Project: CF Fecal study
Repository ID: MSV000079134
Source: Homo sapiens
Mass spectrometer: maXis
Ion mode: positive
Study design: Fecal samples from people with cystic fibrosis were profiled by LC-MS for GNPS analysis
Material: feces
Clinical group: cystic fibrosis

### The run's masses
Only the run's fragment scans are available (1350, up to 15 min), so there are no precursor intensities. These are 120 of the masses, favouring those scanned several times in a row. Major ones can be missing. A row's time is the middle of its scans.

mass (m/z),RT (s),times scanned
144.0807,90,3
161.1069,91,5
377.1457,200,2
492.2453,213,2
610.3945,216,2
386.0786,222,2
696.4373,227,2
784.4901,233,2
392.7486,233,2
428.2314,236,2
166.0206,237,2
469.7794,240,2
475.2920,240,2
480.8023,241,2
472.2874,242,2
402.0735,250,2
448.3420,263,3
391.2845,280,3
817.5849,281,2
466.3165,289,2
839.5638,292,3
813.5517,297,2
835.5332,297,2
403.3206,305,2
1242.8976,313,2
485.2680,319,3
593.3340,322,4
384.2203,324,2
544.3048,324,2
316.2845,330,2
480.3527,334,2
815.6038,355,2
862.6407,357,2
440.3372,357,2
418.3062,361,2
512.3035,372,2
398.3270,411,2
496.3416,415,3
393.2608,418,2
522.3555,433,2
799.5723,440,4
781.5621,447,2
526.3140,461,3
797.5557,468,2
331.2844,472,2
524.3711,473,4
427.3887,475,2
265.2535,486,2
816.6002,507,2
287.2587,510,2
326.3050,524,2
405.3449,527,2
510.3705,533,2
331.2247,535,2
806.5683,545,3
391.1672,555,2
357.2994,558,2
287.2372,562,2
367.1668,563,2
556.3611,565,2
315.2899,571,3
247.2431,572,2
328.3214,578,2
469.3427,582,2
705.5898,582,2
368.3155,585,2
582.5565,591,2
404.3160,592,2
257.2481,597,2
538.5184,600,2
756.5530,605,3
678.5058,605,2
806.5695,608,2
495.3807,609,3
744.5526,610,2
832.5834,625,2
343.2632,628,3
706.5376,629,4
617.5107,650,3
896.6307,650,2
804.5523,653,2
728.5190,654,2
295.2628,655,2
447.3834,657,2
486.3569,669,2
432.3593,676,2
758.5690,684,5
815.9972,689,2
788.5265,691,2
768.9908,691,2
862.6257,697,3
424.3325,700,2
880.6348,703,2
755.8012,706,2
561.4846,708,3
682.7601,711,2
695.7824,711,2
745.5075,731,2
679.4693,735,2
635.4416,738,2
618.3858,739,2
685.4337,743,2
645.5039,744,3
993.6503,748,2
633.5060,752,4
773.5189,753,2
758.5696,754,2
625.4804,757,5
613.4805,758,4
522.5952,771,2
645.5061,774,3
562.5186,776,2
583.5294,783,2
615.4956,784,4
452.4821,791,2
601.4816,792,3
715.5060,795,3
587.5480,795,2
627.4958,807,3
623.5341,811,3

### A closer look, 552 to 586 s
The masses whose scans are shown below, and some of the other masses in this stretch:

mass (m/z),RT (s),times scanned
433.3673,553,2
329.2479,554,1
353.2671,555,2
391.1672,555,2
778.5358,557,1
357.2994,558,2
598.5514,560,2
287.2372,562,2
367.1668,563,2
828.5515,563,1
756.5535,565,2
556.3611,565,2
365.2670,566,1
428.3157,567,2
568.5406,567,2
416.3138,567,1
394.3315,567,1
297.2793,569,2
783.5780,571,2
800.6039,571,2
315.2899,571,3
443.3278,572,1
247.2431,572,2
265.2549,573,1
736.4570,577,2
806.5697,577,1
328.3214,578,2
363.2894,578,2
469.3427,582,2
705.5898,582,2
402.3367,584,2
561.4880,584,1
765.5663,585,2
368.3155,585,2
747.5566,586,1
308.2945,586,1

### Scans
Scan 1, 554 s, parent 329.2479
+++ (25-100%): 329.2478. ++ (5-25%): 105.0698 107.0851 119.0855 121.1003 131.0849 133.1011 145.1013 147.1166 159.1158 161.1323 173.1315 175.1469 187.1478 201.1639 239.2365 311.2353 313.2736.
The ion is C22H33O2+. Confidence 1.00.
Assigned peaks:
  105.0698 C8H9+
  107.0851 C8H11+
  119.0855 C9H11+
  121.1003 C9H13+
  131.0849 C10H11+
  133.1011 C10H13+
  145.1013 C11H13+
  147.1166 C11H15+
  159.1158 C12H15+
  161.1323 C12H17+
  173.1315 C13H17+
  175.1469 C13H19+
  187.1478 C14H19+
  201.1639 C15H21+
  311.2353 C22H31O+ (loss of H2O)
  329.2478 precursor

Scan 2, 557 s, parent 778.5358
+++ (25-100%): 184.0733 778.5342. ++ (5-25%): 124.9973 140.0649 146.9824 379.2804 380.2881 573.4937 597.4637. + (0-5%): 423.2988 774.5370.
Ion C44H77NO8P+, likely [M+H]+ of C44H76NO8P; structure open. Confidence 0.87. Class: Glycerophospholipids.
Assigned peaks:
  184.0733 C5H15NO4P+
  778.5342 precursor

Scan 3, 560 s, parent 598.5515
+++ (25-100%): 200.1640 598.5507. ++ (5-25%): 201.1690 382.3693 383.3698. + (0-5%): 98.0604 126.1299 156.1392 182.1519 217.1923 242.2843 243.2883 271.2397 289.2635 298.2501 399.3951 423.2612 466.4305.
Tentative composition C35H72N3O4+. Confidence 0.50.
Assigned peaks:
  98.0604 C5H8NO+
  200.1640 C11H22NO2+
  242.2843 C16H36N+
  382.3693 C24H48NO2+
  598.5507 precursor

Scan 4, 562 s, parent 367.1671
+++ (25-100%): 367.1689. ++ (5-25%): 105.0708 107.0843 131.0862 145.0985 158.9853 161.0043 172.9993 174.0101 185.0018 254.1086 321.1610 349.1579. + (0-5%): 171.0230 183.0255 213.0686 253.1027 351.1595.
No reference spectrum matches. No confident formula. Precursor loses CH2O2 to 321.1610. Fragments with one fitting formula: 131.0862 C10H11+.

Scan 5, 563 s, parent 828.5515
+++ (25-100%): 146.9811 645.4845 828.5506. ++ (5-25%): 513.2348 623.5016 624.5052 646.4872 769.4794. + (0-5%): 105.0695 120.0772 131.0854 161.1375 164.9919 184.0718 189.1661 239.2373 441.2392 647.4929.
The ion is C46H80NNaO8P+. Confidence 0.98. Class: Glycerophospholipids.
Assigned peaks:
  105.0695 C8H9+
  120.0772 C6H11NNa+
  131.0854 C10H11+
  146.9811 C2H5NaO4P+
  164.9919 C2H7NaO5P+
  239.2373 C16H31O+
  513.2348 C27H39NaO6P+
  624.5052 C35H72NNaO4P+
  769.4794 C43H71NaO8P+ (loss of C3H9N)
  828.5506 precursor

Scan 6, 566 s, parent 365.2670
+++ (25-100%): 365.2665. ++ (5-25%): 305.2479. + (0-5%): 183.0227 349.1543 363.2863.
Tentative composition C20H38NaO4+. Another ion of the same compound would help confirm this. Confidence 0.86.
Assigned peaks:
  305.2479 C20H33O2+
  365.2665 precursor

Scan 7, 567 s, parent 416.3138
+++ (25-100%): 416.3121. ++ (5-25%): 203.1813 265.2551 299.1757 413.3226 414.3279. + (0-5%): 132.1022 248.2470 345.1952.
The ion is C24H43NNaO3+. Another ion of the same compound would help confirm this.

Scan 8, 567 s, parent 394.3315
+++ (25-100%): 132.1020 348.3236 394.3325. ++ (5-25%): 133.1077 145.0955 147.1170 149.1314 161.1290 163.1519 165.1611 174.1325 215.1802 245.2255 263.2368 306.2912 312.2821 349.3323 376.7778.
A weak lead: FA 18:2 amide of leucine, C24H43NO3, [M+H]+. Confidence 0.68.
Assigned peaks:
  132.1020 C6H14NO2+
  147.1170 C11H15+
  149.1314 C11H17+
  215.1802 C16H23+
  245.2255 C18H29+
  263.2368 C18H31O+
  348.3236 C23H42NO+ (loss of CH2O2)
  394.3325 precursor

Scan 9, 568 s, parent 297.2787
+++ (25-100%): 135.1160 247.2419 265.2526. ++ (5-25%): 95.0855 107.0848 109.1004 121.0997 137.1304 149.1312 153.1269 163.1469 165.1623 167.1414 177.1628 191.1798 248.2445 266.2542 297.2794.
Ion C19H37O2+, likely [M+H]+ of C19H36O2; structure open. Confidence 0.96. Class: Fatty Acyls.
Assigned peaks:
  95.0855 C7H11+
  107.0848 C8H11+
  109.1004 C8H13+
  135.1160 C10H15+
  153.1269 C10H17O+
  163.1469 C12H19+
  247.2419 C18H31+
  265.2526 C18H33O+ (loss of CH4O)
  297.2794 precursor

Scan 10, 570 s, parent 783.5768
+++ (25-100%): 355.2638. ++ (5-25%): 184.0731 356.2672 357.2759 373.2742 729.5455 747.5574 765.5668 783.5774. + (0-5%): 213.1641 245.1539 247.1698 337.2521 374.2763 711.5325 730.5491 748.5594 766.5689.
Tentative composition C48H79O8+. Another ion of the same compound would help confirm this. Confidence 0.72.
Assigned peaks:
  245.1539 C16H21O2+
  337.2521 C24H33O+
  355.2638 C24H35O2+
  373.2742 C24H37O3+
  729.5455 C48H73O5+ (loss of 3 H2O)
  747.5574 C48H75O6+ (loss of 2 H2O)
  765.5668 C48H77O7+ (loss of H2O)
  783.5774 precursor

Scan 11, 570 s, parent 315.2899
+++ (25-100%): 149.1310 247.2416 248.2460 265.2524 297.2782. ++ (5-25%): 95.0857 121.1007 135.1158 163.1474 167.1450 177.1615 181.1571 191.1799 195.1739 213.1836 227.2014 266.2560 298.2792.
Ion C19H39O3+, likely [M+H]+ of C19H38O3; structure open. Confidence 0.99. Class: Fatty Acyls.
Possible structures for C19H38O3 [M+H]+ (probability):
  methyl 10-hydroxyoctadecanoate, CCCCCCCCC(O)CCCCCCCCC(=O)OC (15%)
  methyl 11-hydroxyoctadecanoate, CCCCCCCC(O)CCCCCCCCCC(=O)OC (11%)
  Methyl 12-hydroxyoctadecanoate, CCCCCCC(O)CCCCCCCCCCC(=O)OC (9%)
  methyl 13-hydroxyoctadecanoate, CCCCCC(O)CCCCCCCCCCCC(=O)OC (9%)
  methyl (9R)-9-hydroxyoctadecanoate, CCCCCCCCCC(O)CCCCCCCC(=O)OC (9%)
  not listed (47%)
Assigned peaks:
  95.0857 C7H11+
  121.1007 C9H13+
  135.1158 C10H15+
  163.1474 C12H19+
  213.1836 C13H25O2+
  227.2014 C14H27O2+ (loss of C5H12O)
  247.2416 C18H31+
  265.2524 C18H33O+
  297.2782 C19H37O2+ (loss of H2O)

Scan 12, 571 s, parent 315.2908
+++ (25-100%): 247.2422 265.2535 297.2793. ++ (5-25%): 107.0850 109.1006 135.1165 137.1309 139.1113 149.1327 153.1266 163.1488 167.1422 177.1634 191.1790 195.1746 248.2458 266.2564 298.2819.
Ion C19H39O3+, likely [M+H]+ of C19H38O3; structure open. Confidence 0.99. Class: Fatty Acyls.
Possible structures for C19H38O3 [M+H]+ (probability):
  methyl 10-hydroxyoctadecanoate, CCCCCCCCC(O)CCCCCCCCC(=O)OC (15%)
  methyl 11-hydroxyoctadecanoate, CCCCCCCC(O)CCCCCCCCCC(=O)OC (11%)
  Methyl 12-hydroxyoctadecanoate, CCCCCCC(O)CCCCCCCCCCC(=O)OC (9%)
  methyl 13-hydroxyoctadecanoate, CCCCCC(O)CCCCCCCCCCCC(=O)OC (9%)
  methyl (9R)-9-hydroxyoctadecanoate, CCCCCCCCCC(O)CCCCCCCC(=O)OC (9%)
  not listed (47%)
Assigned peaks:
  107.0850 C8H11+
  109.1006 C8H13+
  135.1165 C10H15+
  139.1113 C9H15O+
  149.1327 C11H17+
  153.1266 C10H17O+
  163.1488 C12H19+
  167.1422 C11H19O+
  247.2422 C18H31+
  265.2535 C18H33O+
  297.2793 C19H37O2+ (loss of H2O)

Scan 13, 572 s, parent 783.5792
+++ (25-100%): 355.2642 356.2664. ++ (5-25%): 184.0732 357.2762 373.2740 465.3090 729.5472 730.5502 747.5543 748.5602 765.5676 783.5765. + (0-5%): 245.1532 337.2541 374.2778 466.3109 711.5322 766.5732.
Tentative composition C48H79O8+. Another ion of the same compound would help confirm this. Confidence 0.67.
Assigned peaks:
  245.1532 C16H21O2+
  355.2642 C24H35O2+
  357.2762 C24H37O2+
  373.2740 C24H37O3+
  729.5472 C48H73O5+ (loss of 3 H2O)
  747.5543 C48H75O6+ (loss of 2 H2O)
  765.5676 C48H77O7+ (loss of H2O)
  783.5765 precursor

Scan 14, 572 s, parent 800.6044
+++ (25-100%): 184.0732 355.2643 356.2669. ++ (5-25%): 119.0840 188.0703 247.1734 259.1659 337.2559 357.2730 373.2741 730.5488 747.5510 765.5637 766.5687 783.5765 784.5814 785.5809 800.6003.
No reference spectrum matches. No confident formula. Precursor loses NH3 to 783.5765, H2O + NH3 to 765.5637.

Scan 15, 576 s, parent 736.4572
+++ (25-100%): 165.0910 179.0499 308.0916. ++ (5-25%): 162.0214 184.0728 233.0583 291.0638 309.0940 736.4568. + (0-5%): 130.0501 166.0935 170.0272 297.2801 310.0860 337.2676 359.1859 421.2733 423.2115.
Ion C39H66N3O8S+, likely [M+H]+ of C39H65N3O8S; structure open. Confidence 0.88.
Assigned peaks:
  162.0214 C5H8NO3S+
  165.0910 C10H13O2+
  179.0499 C8H9N3S+•
  423.2115 C21H31N2O7+
  736.4568 precursor

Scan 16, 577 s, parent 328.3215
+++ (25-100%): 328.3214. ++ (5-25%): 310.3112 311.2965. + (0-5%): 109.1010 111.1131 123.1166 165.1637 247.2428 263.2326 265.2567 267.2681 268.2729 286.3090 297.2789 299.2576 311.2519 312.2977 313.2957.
Ion C20H42NO2+, likely [M+H]+ of C20H41NO2; structure open. Confidence 0.84. Class: Organonitrogen compounds.
Assigned peaks:
  109.1010 C8H13+
  123.1166 C9H15+
  165.1637 C12H21+
  247.2428 C18H31+
  267.2681 C18H35O+ (loss of C2H7NO)
  286.3090 C18H40NO+ (loss of C2H2O)
  297.2789 C19H37O2+ (loss of CH5N)
  310.3112 C20H40NO+ (loss of H2O)
  328.3214 precursor

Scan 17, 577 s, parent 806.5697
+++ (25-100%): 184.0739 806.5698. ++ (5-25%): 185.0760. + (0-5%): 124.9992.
Likely the lipid PC 38:6 (C46H80NO8P, [M+H]+). Confidence 0.89.
Assigned peaks:
  184.0739 C5H15NO4P+
  806.5698 precursor

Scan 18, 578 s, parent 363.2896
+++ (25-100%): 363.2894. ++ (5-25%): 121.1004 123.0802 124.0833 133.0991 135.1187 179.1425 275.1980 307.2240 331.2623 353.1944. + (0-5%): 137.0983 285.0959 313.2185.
Tentative composition C23H39O3+. Confidence 0.73.
Possible structures for C23H38O3 [M+H]+ (probability):
  CCCCCCCCC1CC(=O)C2OC3(CC4CCC3(C)C4(C)C)OC12 (10%)
  COC1(OC)CCC2(C)C(CCC3C2CCC2(C)C(C(C)=O)CCC32)C1 (8%)
  CC(=O)CCC1OC1(C)CCC1OC1(C)CCC=C(C)CCC=C(C)C (4%)
  not listed (78%)
Assigned peaks:
  121.1004 C9H13+
  123.0802 C8H11O+
  179.1425 C12H19O+
  331.2623 C22H35O2+ (loss of CH4O)
  363.2894 precursor

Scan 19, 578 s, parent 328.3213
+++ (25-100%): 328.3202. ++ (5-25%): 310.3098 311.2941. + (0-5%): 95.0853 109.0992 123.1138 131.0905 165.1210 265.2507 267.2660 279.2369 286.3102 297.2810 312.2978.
Tentative composition C20H42NO2+. The call may need more than this one scan. Confidence 0.79.
Assigned peaks:
  95.0853 C7H11+
  265.2507 C18H33O+
  286.3102 C18H40NO+ (loss of C2H2O)
  310.3098 C20H40NO+ (loss of H2O)
  311.2941 C20H39O2+ (loss of NH3)
  328.3202 precursor

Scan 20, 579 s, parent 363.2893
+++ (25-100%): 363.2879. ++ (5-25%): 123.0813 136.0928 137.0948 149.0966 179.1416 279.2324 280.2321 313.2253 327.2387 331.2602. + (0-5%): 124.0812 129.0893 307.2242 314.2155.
Tentative composition C23H39O3+. A better scan would help confirm this.

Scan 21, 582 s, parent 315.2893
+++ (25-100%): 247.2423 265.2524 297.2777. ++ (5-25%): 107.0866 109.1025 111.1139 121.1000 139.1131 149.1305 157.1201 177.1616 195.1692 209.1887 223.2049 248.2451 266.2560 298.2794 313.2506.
Tentative composition C19H39O3+. The call may need more than this one scan. Confidence 0.74.
Assigned peaks:
  121.1000 C9H13+
  247.2423 C18H31+
  265.2524 C18H33O+
  297.2777 C19H37O2+ (loss of H2O)

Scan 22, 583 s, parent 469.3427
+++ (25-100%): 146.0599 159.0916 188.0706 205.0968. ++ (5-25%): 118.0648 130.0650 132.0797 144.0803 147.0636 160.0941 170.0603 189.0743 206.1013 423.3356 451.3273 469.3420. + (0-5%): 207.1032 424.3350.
Ion C29H45N2O3+, likely [M+H]+ of C29H44N2O3; structure open. Confidence 0.97. Class: Carboxylic acids and derivatives.
Assigned peaks:
  118.0648 C8H8N+
  130.0650 C9H8N+
  132.0797 C9H10N+
  144.0803 C10H10N+
  146.0599 C9H8NO+
  159.0916 C10H11N2+
  170.0603 C11H8NO+
  188.0706 C11H10NO2+
  205.0968 C11H13N2O2+
  423.3356 C28H43N2O+ (loss of CH2O2)
  469.3420 precursor

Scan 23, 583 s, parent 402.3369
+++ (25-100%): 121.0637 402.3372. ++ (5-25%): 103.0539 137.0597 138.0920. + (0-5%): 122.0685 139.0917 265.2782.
A weak lead: FA 18:1 amide of tyramine, C26H43NO2, [M+H]+. Confidence 0.54.
Assigned peaks:
  103.0539 C8H7+
  121.0637 C8H9O+
  137.0597 C8H9O2+
  138.0920 C8H12NO+
  402.3372 precursor

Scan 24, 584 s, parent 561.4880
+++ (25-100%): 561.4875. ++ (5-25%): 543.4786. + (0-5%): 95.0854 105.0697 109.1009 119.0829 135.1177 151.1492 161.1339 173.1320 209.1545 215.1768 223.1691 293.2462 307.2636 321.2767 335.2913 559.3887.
The ion is C36H65O4+.

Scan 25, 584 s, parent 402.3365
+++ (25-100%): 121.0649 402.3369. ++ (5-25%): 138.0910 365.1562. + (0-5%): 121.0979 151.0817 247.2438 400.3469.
Ion C26H44NO2+, likely [M+H]+ of C26H43NO2; structure open. Confidence 0.91. Class: Phenols.
Assigned peaks:
  121.0649 C8H9O+
  138.0910 C8H12NO+
  402.3369 precursor

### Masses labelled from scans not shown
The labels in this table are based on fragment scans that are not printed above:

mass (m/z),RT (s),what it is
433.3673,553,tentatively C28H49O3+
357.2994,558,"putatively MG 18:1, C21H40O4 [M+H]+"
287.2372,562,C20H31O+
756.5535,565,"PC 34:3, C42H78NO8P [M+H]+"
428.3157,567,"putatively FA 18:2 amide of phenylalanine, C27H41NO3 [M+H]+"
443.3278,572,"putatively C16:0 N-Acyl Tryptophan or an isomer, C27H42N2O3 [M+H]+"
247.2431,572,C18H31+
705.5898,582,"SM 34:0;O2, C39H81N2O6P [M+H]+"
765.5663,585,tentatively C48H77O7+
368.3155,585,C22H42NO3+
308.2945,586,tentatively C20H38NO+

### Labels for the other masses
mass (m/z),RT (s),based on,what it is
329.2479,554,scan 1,C22H33O2+
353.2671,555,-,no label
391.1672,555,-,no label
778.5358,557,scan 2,probably C44H76NO8P [M+H]+
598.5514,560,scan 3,tentatively C35H72N3O4+
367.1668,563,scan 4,no label
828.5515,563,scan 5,C46H80NNaO8P+
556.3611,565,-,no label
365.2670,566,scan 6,tentatively C20H38NaO4+
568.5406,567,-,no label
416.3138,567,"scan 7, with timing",probably [M+Na]+ of the molecule that gives 394.3315 (tentatively FA 18:2 amide of leucine)
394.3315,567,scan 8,"tentatively FA 18:2 amide of leucine, C24H43NO3 [M+H]+"
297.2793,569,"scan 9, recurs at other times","probably C19H36O2 [M+H]+ (perhaps background, or a peak's tail)"
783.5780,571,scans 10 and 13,tentatively C48H79O8+
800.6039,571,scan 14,no label
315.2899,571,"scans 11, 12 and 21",probably C19H38O3 [M+H]+
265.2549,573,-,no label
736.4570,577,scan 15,probably C39H65N3O8S [M+H]+
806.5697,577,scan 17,"likely PC 38:6, C46H80NO8P [M+H]+"
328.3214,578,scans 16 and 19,probably C20H41NO2 [M+H]+
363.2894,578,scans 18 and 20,tentatively C23H39O3+
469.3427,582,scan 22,probably C29H44N2O3 [M+H]+
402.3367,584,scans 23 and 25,"tentatively FA 18:1 amide of tyramine, C26H43NO2 [M+H]+"
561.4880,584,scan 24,probably C36H65O4+
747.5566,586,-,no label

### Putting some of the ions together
- At 567 s, 2 masses probably come from one molecule, tentatively FA 18:2 amide of leucine (C24H43NO3): 394.3315 [M+H]+ and 416.3138 [M+Na]+.